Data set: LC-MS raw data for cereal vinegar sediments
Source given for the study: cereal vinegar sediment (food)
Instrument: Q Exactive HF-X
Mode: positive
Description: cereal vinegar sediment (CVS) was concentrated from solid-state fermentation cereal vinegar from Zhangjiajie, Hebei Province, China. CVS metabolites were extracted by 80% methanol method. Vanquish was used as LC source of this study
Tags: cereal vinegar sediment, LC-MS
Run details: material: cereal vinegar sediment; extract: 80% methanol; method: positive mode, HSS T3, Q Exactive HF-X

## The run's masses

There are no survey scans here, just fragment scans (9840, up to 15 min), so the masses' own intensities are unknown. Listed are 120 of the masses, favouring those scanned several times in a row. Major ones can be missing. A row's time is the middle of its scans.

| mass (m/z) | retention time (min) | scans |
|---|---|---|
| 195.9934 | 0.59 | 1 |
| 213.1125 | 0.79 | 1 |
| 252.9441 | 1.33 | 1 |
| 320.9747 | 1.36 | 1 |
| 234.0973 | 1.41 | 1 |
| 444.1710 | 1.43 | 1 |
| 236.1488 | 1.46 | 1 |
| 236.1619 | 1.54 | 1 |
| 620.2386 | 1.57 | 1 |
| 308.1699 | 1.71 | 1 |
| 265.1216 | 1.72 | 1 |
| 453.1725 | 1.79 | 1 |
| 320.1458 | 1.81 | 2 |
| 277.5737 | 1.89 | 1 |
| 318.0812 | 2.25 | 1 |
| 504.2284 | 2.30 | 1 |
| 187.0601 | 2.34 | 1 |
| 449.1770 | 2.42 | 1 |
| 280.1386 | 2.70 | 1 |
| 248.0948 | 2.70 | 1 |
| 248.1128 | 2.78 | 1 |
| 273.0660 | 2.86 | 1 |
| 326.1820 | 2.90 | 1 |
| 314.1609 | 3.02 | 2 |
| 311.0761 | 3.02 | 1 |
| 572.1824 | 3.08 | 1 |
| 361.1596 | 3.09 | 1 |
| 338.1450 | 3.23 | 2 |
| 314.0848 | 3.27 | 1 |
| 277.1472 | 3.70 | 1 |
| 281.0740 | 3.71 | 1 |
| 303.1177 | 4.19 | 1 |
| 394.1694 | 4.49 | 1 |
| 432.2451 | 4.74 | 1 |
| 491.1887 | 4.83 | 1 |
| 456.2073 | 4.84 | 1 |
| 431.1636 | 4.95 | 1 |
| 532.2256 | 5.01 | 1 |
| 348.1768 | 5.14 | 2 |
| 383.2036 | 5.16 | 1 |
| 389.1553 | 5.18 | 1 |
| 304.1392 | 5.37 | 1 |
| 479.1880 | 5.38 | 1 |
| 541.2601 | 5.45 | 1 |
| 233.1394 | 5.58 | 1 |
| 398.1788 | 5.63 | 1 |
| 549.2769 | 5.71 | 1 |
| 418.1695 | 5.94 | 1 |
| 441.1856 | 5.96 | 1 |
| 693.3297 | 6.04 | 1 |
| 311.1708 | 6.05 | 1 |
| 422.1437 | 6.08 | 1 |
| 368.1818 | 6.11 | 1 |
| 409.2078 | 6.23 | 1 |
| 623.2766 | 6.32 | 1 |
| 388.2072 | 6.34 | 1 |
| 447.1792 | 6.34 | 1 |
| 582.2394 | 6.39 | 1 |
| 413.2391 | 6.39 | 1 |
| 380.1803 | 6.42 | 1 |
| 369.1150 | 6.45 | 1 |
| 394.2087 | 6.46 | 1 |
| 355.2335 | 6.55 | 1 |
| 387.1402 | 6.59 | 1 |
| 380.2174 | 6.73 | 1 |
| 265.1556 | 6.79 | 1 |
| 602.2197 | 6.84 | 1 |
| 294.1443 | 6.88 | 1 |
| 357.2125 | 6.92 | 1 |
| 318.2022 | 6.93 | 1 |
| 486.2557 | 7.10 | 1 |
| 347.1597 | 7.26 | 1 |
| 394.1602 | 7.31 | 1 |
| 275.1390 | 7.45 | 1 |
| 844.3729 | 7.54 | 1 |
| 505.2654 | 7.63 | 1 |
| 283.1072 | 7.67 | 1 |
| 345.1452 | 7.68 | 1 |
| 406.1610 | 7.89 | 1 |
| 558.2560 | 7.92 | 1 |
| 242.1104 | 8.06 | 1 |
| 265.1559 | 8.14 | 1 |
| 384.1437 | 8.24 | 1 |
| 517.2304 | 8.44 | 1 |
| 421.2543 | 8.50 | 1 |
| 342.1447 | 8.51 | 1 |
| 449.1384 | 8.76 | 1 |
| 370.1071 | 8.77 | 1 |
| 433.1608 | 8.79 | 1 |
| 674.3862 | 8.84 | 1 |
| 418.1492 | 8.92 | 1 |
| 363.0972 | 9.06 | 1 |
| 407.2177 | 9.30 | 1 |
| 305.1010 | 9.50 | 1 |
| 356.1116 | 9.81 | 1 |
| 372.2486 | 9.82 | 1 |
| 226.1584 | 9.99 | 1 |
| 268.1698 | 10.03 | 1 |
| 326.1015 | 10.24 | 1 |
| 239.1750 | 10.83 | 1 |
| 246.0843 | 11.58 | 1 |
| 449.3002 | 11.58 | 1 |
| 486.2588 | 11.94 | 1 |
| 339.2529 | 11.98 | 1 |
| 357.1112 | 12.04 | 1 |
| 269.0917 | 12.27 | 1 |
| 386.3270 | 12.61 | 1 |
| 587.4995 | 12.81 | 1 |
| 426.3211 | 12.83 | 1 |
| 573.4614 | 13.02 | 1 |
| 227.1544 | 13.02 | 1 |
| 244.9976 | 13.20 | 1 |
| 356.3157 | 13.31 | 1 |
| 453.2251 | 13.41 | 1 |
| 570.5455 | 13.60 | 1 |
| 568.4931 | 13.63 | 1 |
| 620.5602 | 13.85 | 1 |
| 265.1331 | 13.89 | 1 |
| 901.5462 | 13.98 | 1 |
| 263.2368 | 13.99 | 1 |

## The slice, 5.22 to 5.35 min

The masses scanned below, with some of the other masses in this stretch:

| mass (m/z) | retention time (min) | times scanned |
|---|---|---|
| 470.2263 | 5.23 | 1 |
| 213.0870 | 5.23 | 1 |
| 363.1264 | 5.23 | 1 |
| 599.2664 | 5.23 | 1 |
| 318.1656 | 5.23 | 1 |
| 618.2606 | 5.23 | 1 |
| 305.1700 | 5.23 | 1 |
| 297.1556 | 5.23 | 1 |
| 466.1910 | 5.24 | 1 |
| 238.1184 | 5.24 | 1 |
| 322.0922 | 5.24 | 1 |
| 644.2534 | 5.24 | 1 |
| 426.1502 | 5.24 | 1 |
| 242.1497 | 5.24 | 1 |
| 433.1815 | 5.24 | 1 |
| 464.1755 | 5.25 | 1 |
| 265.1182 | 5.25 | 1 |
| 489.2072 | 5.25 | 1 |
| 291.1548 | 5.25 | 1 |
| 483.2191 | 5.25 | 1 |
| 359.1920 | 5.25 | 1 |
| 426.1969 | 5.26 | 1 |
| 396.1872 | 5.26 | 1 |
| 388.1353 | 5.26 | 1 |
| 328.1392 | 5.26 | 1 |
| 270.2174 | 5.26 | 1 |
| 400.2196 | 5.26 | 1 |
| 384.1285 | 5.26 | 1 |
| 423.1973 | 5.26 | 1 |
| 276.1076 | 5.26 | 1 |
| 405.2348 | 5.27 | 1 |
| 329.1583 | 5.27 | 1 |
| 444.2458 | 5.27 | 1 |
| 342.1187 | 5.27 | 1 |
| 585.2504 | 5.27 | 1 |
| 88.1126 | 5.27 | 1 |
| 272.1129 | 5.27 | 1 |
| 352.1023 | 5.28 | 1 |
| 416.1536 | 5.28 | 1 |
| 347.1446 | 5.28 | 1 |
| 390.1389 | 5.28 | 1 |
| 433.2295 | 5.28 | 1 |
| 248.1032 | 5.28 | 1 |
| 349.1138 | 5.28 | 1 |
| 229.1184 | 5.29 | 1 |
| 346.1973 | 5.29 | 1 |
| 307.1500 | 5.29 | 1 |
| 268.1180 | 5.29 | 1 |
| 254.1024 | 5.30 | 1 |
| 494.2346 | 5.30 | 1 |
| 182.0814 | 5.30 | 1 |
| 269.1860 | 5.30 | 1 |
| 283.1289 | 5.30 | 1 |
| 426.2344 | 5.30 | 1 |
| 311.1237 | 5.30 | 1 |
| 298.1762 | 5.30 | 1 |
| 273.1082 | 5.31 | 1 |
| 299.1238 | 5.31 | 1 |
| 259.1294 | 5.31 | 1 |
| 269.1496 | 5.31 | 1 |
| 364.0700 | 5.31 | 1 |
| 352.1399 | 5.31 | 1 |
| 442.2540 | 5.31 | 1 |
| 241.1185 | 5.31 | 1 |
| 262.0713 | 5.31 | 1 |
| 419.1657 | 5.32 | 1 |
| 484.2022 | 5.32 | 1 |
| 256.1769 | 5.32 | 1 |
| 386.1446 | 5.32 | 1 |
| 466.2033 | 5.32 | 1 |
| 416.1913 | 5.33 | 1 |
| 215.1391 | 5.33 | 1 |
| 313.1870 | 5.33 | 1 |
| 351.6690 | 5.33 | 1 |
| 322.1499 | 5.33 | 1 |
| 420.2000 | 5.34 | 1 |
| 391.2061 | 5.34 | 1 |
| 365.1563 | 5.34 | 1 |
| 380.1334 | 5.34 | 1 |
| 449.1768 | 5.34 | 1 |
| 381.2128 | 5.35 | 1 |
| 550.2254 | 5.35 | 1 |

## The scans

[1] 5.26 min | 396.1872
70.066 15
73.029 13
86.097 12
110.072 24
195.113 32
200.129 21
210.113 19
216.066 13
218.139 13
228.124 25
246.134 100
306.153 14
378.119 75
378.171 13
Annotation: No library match. Formula: undetermined. Fragments with one fitting formula: 110.072 C5H8N3+, 86.097 C5H12N+, 73.029 C3H5O2+, 70.066 C4H8N+. Commonly read as 110.072 (histidine immonium), though other structures fit.

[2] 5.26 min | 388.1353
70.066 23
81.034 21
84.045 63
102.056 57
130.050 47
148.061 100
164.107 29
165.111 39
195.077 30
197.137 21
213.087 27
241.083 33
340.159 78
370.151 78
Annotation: Ion C15H22N3O9+, likely [M+H]+ of C15H21N3O9; structure open. A better scan would help confirm this. (p = 0.79).
Fragment ions:
241.083 C10H13N2O5+
213.087 C9H13N2O4+
195.077 C9H11N2O3+
148.061 C5H10NO4+
130.050 C5H8NO3+
102.056 C4H8NO2+
84.045 C4H6NO+
81.034 C5H5O+
70.066 C4H8N+
Structure candidates, most likely first:
O=C(O)CCC(NC(=O)C(CCC(=O)O)NC(=O)C1CCC(=O)N1)C(=O)O as [M+H]+ (in silico), p=12%
H-Glu-Glu-Glu-OH, NC(CCC(=O)O)C(=O)NC(CCC(=O)O)C(=O)NC(CCC(=O)O)C(=O)O as [M+H-H2O]+, p=9%
something else, p=79%

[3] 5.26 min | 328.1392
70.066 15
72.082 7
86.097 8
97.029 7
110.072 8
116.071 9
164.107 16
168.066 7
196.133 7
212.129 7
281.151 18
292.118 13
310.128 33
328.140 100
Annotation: Ion formula probably C15H22NO7+. (p = 0.84).
Fragment ions:
328.140 C15H22NO7+ (precursor)
212.129 C11H18NO3+
196.133 C11H18NO2+
168.066 C8H10NO3+
164.107 C10H14NO+
116.071 C5H10NO2+
97.029 C5H5O2+
86.097 C5H12N+
72.082 C4H10N+
70.066 C4H8N+

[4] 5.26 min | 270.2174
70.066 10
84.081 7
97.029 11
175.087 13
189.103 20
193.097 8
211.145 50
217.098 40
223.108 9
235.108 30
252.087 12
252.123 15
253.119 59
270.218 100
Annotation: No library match. Formula: undetermined. Mass differences fit C3H9N to 211.145. Fragments with one fitting formula: 97.029 C5H5O2+, 84.081 C5H10N+, 70.066 C4H8N+. Commonly read as 70.066 (proline immonium), though other structures fit.

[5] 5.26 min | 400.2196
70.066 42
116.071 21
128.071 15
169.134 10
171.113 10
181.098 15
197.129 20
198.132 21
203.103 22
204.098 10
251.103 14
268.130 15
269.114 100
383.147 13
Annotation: Ion formula probably C17H30N5O6+. A better scan would help confirm this. (p = 0.90).
Fragment ions:
269.114 C12H17N2O5+
268.130 C12H18N3O4+
251.103 C12H15N2O4+
204.098 C7H14N3O4+
203.103 C8H15N2O4+
197.129 C10H17N2O2+
181.098 C9H13N2O2+
171.113 C8H15N2O2+
169.134 C9H17N2O+
128.071 C6H10NO2+
116.071 C5H10NO2+
70.066 C4H8N+

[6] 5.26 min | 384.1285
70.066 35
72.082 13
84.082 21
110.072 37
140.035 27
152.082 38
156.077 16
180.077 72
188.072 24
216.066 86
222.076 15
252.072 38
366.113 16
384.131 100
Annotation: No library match. Formula: undetermined. Mass differences fit C6H10O5 to 222.076. Fragments with one fitting formula: 156.077 C6H10N3O2+, 152.082 C7H10N3O+, 140.035 C6H6NO3+, 110.072 C5H8N3+, 84.082 C5H10N+, 72.082 C4H10N+, 70.066 C4H8N+. Commonly read as 110.072 (histidine immonium), 84.082 (lysine or pipecolate immonium), 70.066 (proline immonium), though other structures fit.

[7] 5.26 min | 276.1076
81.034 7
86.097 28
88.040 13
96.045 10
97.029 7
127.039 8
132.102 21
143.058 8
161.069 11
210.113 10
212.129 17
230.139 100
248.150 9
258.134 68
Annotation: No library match. Formula: undetermined. Mass differences fit C6H12O6 to 96.045. Fragments with one fitting formula: 132.102 C6H14NO2+, 127.039 C6H7O3+, 97.029 C5H5O2+, 96.045 C5H6NO+, 88.040 C3H6NO2+, 86.097 C5H12N+, 81.034 C5H5O+. Commonly read as 86.097 (leucine or isoleucine immonium), though other structures fit.

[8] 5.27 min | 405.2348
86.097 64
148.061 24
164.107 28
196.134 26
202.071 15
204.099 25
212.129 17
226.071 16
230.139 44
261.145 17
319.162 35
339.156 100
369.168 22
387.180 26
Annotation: Ion formula probably C17H33N4O7+. This ion alone may not settle the call. (p = 0.56).
Fragment ions:
319.162 C12H23N4O6+ (loss of C5H10O)
261.145 C11H21N2O5+
230.139 C11H20NO4+
212.129 C11H18NO3+
204.099 C7H14N3O4+
202.071 C8H12NO5+
196.134 C11H18NO2+
164.107 C10H14NO+
148.061 C5H10NO4+
86.097 C5H12N+

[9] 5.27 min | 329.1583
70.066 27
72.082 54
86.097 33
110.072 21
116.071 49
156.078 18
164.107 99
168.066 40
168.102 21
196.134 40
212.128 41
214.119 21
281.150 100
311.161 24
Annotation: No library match. Formula: undetermined. Fragments with one fitting formula: 168.066 C8H10NO3+, 164.107 C10H14NO+, 156.078 C6H10N3O2+, 116.071 C5H10NO2+, 110.072 C5H8N3+, 86.097 C5H12N+, 72.082 C4H10N+, 70.066 C4H8N+. Commonly read as 110.072 (histidine immonium), 86.097 (leucine or isoleucine immonium), 70.066 (proline immonium), though other structures fit.

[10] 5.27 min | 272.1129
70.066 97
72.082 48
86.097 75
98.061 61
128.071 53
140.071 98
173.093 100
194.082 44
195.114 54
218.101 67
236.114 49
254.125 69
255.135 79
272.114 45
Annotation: Ion formula probably C12H18NO6+. (p = 0.79).
Fragment ions:
272.114 C12H18NO6+ (precursor)
194.082 C10H12NO3+ (loss of C2H6O3)
140.071 C7H10NO2+
128.071 C6H10NO2+
98.061 C5H8NO+
86.097 C5H12N+
72.082 C4H10N+
70.066 C4H8N+
Structure candidates for C12H17NO6 [M+H]+, most likely first:
COc1c(C)n(C2OC(CO)C(O)C2O)ccc1=O, p=10%
something else, p=90%

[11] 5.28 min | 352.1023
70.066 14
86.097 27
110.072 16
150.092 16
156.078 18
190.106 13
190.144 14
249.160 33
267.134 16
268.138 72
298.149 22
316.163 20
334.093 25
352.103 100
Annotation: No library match. Formula: undetermined. Mass differences fit H2O to 334.093. Fragments with one fitting formula: 156.078 C6H10N3O2+, 150.092 C9H12NO+, 110.072 C5H8N3+, 86.097 C5H12N+, 70.066 C4H8N+. Commonly read as 110.072 (histidine immonium), 86.097 (leucine or isoleucine immonium), 70.066 (proline immonium), though other structures fit.

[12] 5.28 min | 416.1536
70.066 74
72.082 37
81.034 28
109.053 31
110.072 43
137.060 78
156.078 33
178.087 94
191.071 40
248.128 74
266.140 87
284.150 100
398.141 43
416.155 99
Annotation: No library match. Ranked ion formulas (unconfirmed): C18H26NO10+, score 0.59. If C18H26NO10+: assigned product ions: 284.150 C14H22NO5+, 266.140 C14H20NO4+, 248.128 C14H18NO3+, 191.071 C11H11O3+, 178.087 C10H12NO2+, 137.060 C8H9O2+, 81.034 C5H5O+, 72.082 C4H10N+, 70.066 C4H8N+.

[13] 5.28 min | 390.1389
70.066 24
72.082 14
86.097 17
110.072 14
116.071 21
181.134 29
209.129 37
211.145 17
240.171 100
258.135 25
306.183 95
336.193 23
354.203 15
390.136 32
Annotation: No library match. Formula: undetermined. Fragments with one fitting formula: 116.071 C5H10NO2+, 110.072 C5H8N3+, 86.097 C5H12N+, 70.066 C4H8N+. Commonly read as 86.097 (leucine or isoleucine immonium), 70.066 (proline immonium), though other structures fit.

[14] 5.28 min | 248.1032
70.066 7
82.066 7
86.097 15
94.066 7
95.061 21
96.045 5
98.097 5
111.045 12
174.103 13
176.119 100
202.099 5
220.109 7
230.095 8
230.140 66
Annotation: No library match. Formula: undetermined. Mass differences fit C2H2O3 to 174.103. Fragments with one fitting formula: 174.103 C10H12N3+, 111.045 C6H7O2+, 95.061 C5H7N2+, 94.066 C6H8N+, 86.097 C5H12N+, 82.066 C5H8N+, 70.066 C4H8N+.

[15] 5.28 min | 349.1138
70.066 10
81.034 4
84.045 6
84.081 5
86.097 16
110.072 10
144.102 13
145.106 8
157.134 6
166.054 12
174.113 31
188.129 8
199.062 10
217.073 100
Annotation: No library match. Ranked ion formulas (unconfirmed): C15H17N4O6+, score 0.41. Mass differences fit C5H8O4 to 217.073. Fragments with one fitting formula: 174.113 C8H16NO3+, 144.102 C7H14NO2+, 110.072 C5H8N3+, 86.097 C5H12N+, 84.081 C5H10N+, 84.045 C4H6NO+, 70.066 C4H8N+. Commonly read as 86.097 (leucine or isoleucine immonium), though other structures fit.

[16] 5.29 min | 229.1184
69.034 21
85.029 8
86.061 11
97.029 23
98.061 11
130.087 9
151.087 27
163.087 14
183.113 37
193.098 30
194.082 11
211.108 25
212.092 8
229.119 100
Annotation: Ion formula C10H17N2O4+; adduct and structure open. (p = 0.99).
Fragment ions:
229.119 C10H17N2O4+ (precursor)
212.092 C10H14NO4+ (loss of NH3)
211.108 C10H15N2O3+ (loss of H2O)
194.082 C10H12NO3+ (loss of H2O + NH3)
193.098 C10H13N2O2+ (loss of 2 H2O)
183.113 C9H15N2O2+ (loss of CH2O2)
163.087 C9H11N2O+
151.087 C8H11N2O+ (loss of C2H6O3)
130.087 C6H12NO2+ (loss of C4H5NO2)
98.061 C5H8NO+
97.029 C5H5O2+
86.061 C4H8NO+
85.029 C4H5O2+
69.034 C4H5O+

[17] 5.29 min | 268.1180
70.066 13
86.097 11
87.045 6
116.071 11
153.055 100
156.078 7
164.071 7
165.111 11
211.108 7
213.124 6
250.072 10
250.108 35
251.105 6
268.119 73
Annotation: Ion formula C13H18NO5+; adduct and structure open. (p = 0.98).
Fragment ions:
268.119 C13H18NO5+ (precursor)
250.108 C13H16NO4+ (loss of H2O)
164.071 C9H10NO2+
153.055 C8H9O3+
116.071 C5H10NO2+
87.045 C4H7O2+
86.097 C5H12N+
70.066 C4H8N+

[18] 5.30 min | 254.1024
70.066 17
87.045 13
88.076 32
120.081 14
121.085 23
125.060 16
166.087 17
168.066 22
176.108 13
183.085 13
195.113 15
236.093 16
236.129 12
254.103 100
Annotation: Ion C12H16NO5+, likely [M+H]+ of C12H15NO5; structure open. (p = 0.91).
Fragment ions:
254.103 C12H16NO5+ (precursor)
236.093 C12H14NO4+ (loss of H2O)
176.108 C11H14NO+ (loss of CH2O4)
168.066 C8H10NO3+ (loss of C4H6O2)
166.087 C9H12NO2+ (loss of C3H4O3)
125.060 C7H9O2+
120.081 C8H10N+
88.076 C4H10NO+
87.045 C4H7O2+
70.066 C4H8N+

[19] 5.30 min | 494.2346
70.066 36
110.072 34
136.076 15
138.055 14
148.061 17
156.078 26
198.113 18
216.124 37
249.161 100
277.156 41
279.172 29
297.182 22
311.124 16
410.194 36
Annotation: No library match. Formula: undetermined. Fragments with one fitting formula: 156.078 C6H10N3O2+, 148.061 C5H10NO4+, 138.055 C7H8NO2+, 136.076 C8H10NO+, 110.072 C5H8N3+, 70.066 C4H8N+. Commonly read as 110.072 (histidine immonium), 70.066 (proline immonium), though other structures fit.

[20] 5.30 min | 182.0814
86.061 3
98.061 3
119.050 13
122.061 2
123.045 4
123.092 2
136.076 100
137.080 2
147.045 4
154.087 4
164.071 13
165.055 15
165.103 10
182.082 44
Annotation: Ion formula C9H12NO3+; adduct and structure open. (p = 1.00). Class: Carboxylic acids and derivatives.
Fragment ions:
182.082 C9H12NO3+ (precursor)
165.055 C9H9O3+ (loss of NH3)
164.071 C9H10NO2+ (loss of H2O)
154.087 C8H12NO2+ (loss of CO)
136.076 C8H10NO+ (loss of CH2O2)
119.050 C8H7O+ (loss of CH5NO2)

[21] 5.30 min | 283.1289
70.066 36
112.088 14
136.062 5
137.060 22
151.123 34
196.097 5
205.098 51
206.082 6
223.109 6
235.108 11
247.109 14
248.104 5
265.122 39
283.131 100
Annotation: Ion C13H19N2O5+, likely [M+H]+ of C13H18N2O5; structure open. (p = 0.80).
Fragment ions:
283.131 C13H19N2O5+ (precursor)
247.109 C13H15N2O3+ (loss of 2 H2O)
235.108 C12H15N2O3+ (loss of CH4O2)
223.109 C11H15N2O3+ (loss of C2H4O2)
206.082 C11H12NO3+ (loss of C2H7NO2)
205.098 C11H13N2O2+ (loss of C2H6O3)
196.097 C10H14NO3+ (loss of C3H5NO2)
151.123 C9H15N2+
137.060 C8H9O2+
70.066 C4H8N+

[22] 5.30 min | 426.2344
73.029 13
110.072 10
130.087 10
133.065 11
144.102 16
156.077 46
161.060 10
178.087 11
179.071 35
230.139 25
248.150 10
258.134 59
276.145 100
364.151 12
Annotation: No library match. Ranked ion formulas (unconfirmed): C19H32N5O6+, score 0.31. Fragments with one fitting formula: 156.077 C6H10N3O2+, 144.102 C7H14NO2+, 130.087 C6H12NO2+, 110.072 C5H8N3+, 73.029 C3H5O2+.

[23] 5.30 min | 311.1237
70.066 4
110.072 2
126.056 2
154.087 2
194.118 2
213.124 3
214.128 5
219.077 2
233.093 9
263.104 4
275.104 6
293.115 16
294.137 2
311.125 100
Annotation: Ion formula C14H19N2O6+; adduct and structure open. (p = 0.98).
Fragment ions:
311.125 C14H19N2O6+ (precursor)
293.115 C14H17N2O5+ (loss of H2O)
275.104 C14H15N2O4+ (loss of 2 H2O)
263.104 C13H15N2O4+ (loss of CH4O2)
233.093 C12H13N2O3+ (loss of C2H6O3)
219.077 C11H11N2O3+ (loss of C3H8O3)
213.124 C10H17N2O3+ (loss of C4H2O3)
194.118 C11H16NO2+
154.087 C8H12NO2+
126.056 C6H8NO2+
70.066 C4H8N+

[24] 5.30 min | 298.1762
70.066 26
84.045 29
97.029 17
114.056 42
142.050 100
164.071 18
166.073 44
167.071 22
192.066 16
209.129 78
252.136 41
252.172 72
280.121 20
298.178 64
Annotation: Ion formula probably C14H24N3O4+. (p = 0.82).
Fragment ions:
298.178 C14H24N3O4+ (precursor)
252.172 C13H22N3O2+ (loss of CH2O2)
252.136 C12H18N3O3+ (loss of C2H6O)
209.129 C11H17N2O2+ (loss of C3H7NO2)
167.071 C9H11O3+
164.071 C9H10NO2+
142.050 C6H8NO3+
114.056 C5H8NO2+
97.029 C5H5O2+
84.045 C4H6NO+
70.066 C4H8N+

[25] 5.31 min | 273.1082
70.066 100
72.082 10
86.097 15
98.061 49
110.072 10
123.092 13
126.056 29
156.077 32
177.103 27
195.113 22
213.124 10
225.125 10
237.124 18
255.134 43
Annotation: Ion C11H17N2O6+, likely [M+H]+ of C11H16N2O6; structure open. (p = 0.98). Class: Carboxylic acids and derivatives.
Fragment ions:
195.113 C10H15N2O2+ (loss of CH2O4)
177.103 C10H13N2O+ (loss of CH4O5)
126.056 C6H8NO2+
123.092 C7H11N2+
98.061 C5H8NO+
86.097 C5H12N+
72.082 C4H10N+
70.066 C4H8N+

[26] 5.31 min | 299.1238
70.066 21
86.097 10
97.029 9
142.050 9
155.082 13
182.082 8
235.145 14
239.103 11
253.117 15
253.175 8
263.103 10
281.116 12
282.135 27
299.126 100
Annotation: Ion formula C13H19N2O6+; adduct and structure open. This ion alone may not settle the call. (p = 0.91).
Fragment ions:
299.126 C13H19N2O6+ (precursor)
263.103 C13H15N2O4+ (loss of 2 H2O)
239.103 C11H15N2O4+ (loss of C2H4O2)
182.082 C9H12NO3+
155.082 C7H11N2O2+
142.050 C6H8NO3+
97.029 C5H5O2+
86.097 C5H12N+
70.066 C4H8N+

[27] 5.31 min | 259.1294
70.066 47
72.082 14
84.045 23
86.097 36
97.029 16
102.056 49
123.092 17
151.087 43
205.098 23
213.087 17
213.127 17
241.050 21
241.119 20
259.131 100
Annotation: Ion formula probably C11H19N2O5+. (p = 0.72).
Fragment ions:
259.131 C11H19N2O5+ (precursor)
241.119 C11H17N2O4+ (loss of H2O)
213.087 C9H13N2O4+ (loss of C2H6O)
205.098 C11H13N2O2+ (loss of 3 H2O)
151.087 C8H11N2O+
123.092 C7H11N2+
102.056 C4H8NO2+
97.029 C5H5O2+
86.097 C5H12N+
84.045 C4H6NO+
72.082 C4H10N+
70.066 C4H8N+

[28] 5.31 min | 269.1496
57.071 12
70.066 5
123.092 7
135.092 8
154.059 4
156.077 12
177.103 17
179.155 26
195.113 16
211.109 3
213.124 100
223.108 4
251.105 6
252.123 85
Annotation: Ion formula probably C13H21N2O4+. (p = 0.76).
Fragment ions:
252.123 C13H18NO4+ (loss of NH3)
213.124 C10H17N2O3+ (loss of C3H4O)
195.113 C10H15N2O2+ (loss of C3H6O2)
179.155 C11H19N2+ (loss of C2H2O4)
177.103 C10H13N2O+ (loss of C3H8O3)
135.092 C8H11N2+
123.092 C7H11N2+
70.066 C4H8N+
57.071 C4H9+

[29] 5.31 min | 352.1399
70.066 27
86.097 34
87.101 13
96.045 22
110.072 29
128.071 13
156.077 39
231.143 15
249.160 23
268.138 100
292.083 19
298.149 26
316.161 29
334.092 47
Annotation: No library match. Formula: undetermined. Fragments with one fitting formula: 156.077 C6H10N3O2+, 128.071 C6H10NO2+, 110.072 C5H8N3+, 96.045 C5H6NO+, 86.097 C5H12N+, 70.066 C4H8N+. Commonly read as 110.072 (histidine immonium), 86.097 (leucine or isoleucine immonium), 70.066 (proline immonium), though other structures fit.

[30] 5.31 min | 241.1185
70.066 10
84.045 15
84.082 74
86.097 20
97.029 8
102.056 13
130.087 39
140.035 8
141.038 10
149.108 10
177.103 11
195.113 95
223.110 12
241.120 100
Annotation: Ion formula C11H17N2O4+; adduct and structure open. (p = 1.00). Class: Carboxylic acids and derivatives.
Fragment ions:
241.120 C11H17N2O4+ (precursor)
223.110 C11H15N2O3+ (loss of H2O)
195.113 C10H15N2O2+ (loss of CH2O2)
177.103 C10H13N2O+ (loss of CH2O2 + H2O)
149.108 C9H13N2+ (loss of C2H4O4)
140.035 C6H6NO3+
130.087 C6H12NO2+
102.056 C4H8NO2+
97.029 C5H5O2+
86.097 C5H12N+
84.082 C5H10N+
84.045 C4H6NO+
70.066 C4H8N+

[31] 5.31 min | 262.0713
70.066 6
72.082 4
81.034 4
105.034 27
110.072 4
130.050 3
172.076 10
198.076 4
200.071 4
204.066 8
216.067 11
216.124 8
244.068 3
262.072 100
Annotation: Ion formula probably C13H12NO5+. (p = 0.51).
Fragment ions:
262.072 C13H12NO5+ (precursor)
216.067 C12H10NO3+ (loss of CH2O2)
204.066 C11H10NO3+ (loss of C2H2O2)
200.071 C12H10NO2+ (loss of CH2O3)
172.076 C11H10NO+ (loss of C2H2O4)
130.050 C5H8NO3+
105.034 C7H5O+
81.034 C5H5O+

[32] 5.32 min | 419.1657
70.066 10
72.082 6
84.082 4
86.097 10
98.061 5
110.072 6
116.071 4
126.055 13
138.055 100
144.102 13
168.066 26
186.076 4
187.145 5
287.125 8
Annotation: Ion formula probably C17H27N2O10+. This ion alone may not settle the call. (p = 0.86).
Fragment ions:
287.125 C12H19N2O6+
187.145 C9H19N2O2+
168.066 C8H10NO3+
144.102 C7H14NO2+
138.055 C7H8NO2+
126.055 C6H8NO2+
116.071 C5H10NO2+
98.061 C5H8NO+
86.097 C5H12N+
84.082 C5H10N+
72.082 C4H10N+
70.066 C4H8N+

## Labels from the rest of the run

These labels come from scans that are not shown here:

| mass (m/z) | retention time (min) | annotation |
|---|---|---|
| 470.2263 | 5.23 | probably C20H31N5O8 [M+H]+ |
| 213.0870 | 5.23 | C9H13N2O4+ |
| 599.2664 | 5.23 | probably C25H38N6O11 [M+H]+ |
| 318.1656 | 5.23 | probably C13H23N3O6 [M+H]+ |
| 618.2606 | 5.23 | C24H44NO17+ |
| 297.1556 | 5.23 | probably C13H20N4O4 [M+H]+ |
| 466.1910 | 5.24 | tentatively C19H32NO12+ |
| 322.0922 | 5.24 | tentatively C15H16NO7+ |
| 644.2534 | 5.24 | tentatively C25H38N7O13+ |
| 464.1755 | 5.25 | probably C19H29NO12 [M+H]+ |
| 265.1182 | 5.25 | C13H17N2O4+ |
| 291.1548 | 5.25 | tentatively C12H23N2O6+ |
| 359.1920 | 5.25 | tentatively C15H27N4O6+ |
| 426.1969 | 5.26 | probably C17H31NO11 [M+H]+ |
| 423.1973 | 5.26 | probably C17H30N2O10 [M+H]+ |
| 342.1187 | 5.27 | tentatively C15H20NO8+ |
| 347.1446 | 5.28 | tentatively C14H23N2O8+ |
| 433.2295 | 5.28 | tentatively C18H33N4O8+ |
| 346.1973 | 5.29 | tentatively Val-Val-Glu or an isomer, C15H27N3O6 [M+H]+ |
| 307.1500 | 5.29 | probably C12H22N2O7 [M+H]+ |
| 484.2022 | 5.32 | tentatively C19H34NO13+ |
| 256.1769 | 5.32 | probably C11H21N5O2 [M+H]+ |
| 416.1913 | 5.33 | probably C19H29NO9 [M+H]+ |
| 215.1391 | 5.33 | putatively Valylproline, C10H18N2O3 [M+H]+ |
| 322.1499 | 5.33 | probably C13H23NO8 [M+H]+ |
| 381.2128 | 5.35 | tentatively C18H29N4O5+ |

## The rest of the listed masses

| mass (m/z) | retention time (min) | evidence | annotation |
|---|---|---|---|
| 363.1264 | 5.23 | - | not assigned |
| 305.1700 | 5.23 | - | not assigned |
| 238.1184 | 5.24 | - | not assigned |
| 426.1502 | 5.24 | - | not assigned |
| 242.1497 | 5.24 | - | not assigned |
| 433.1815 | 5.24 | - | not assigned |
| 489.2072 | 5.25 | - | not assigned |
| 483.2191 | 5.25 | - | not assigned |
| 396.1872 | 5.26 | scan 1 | not assigned |
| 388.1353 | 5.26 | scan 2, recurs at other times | probably C15H21N3O9 [M+H]+ (perhaps background, or a peak's tail) |
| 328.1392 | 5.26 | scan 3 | tentatively C15H22NO7+ |
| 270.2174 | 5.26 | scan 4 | not assigned |
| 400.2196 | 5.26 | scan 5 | tentatively C17H30N5O6+ |
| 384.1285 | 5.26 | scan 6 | not assigned |
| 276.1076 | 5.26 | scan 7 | not assigned |
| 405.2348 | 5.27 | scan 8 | tentatively C17H33N4O7+ |
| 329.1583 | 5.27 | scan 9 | not assigned |
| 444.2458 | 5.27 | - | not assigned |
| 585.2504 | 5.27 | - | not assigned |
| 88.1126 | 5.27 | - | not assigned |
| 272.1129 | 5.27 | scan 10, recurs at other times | tentatively C12H18NO6+ (perhaps background, or a peak's tail) |
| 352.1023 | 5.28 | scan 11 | not assigned |
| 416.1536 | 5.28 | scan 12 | not assigned |
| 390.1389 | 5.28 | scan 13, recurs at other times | not assigned (perhaps background, or a peak's tail) |
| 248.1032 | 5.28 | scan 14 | not assigned |
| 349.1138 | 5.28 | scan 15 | not assigned |
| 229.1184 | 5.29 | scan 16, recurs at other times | C10H17N2O4+ (perhaps background, or a peak's tail) |
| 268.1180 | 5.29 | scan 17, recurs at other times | C13H18NO5+ (perhaps background, or a peak's tail) |
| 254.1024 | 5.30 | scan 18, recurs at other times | probably C12H15NO5 [M+H]+ (perhaps background, or a peak's tail) |
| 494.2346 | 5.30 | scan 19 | not assigned |
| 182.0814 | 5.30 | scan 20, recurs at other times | C9H12NO3+ (perhaps background, or a peak's tail) |
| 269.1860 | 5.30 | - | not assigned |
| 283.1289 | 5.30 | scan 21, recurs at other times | probably C13H18N2O5 [M+H]+ (perhaps background, or a peak's tail) |
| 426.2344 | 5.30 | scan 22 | not assigned |
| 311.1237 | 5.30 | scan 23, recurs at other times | C14H19N2O6+ (perhaps background, or a peak's tail) |
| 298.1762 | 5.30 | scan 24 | tentatively C14H24N3O4+ |
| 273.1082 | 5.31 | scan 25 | probably C11H16N2O6 [M+H]+ |
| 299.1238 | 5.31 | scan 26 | probably C13H19N2O6+ |
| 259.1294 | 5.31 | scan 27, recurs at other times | tentatively C11H19N2O5+ (perhaps background, or a peak's tail) |
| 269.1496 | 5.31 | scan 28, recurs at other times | tentatively C13H21N2O4+ (perhaps background, or a peak's tail) |
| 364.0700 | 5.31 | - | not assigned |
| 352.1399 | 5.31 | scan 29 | not assigned |
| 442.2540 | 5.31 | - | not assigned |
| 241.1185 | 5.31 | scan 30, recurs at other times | C11H17N2O4+ (perhaps background, or a peak's tail) |
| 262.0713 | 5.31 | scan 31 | tentatively C13H12NO5+ |
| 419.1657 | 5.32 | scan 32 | tentatively C17H27N2O10+ |
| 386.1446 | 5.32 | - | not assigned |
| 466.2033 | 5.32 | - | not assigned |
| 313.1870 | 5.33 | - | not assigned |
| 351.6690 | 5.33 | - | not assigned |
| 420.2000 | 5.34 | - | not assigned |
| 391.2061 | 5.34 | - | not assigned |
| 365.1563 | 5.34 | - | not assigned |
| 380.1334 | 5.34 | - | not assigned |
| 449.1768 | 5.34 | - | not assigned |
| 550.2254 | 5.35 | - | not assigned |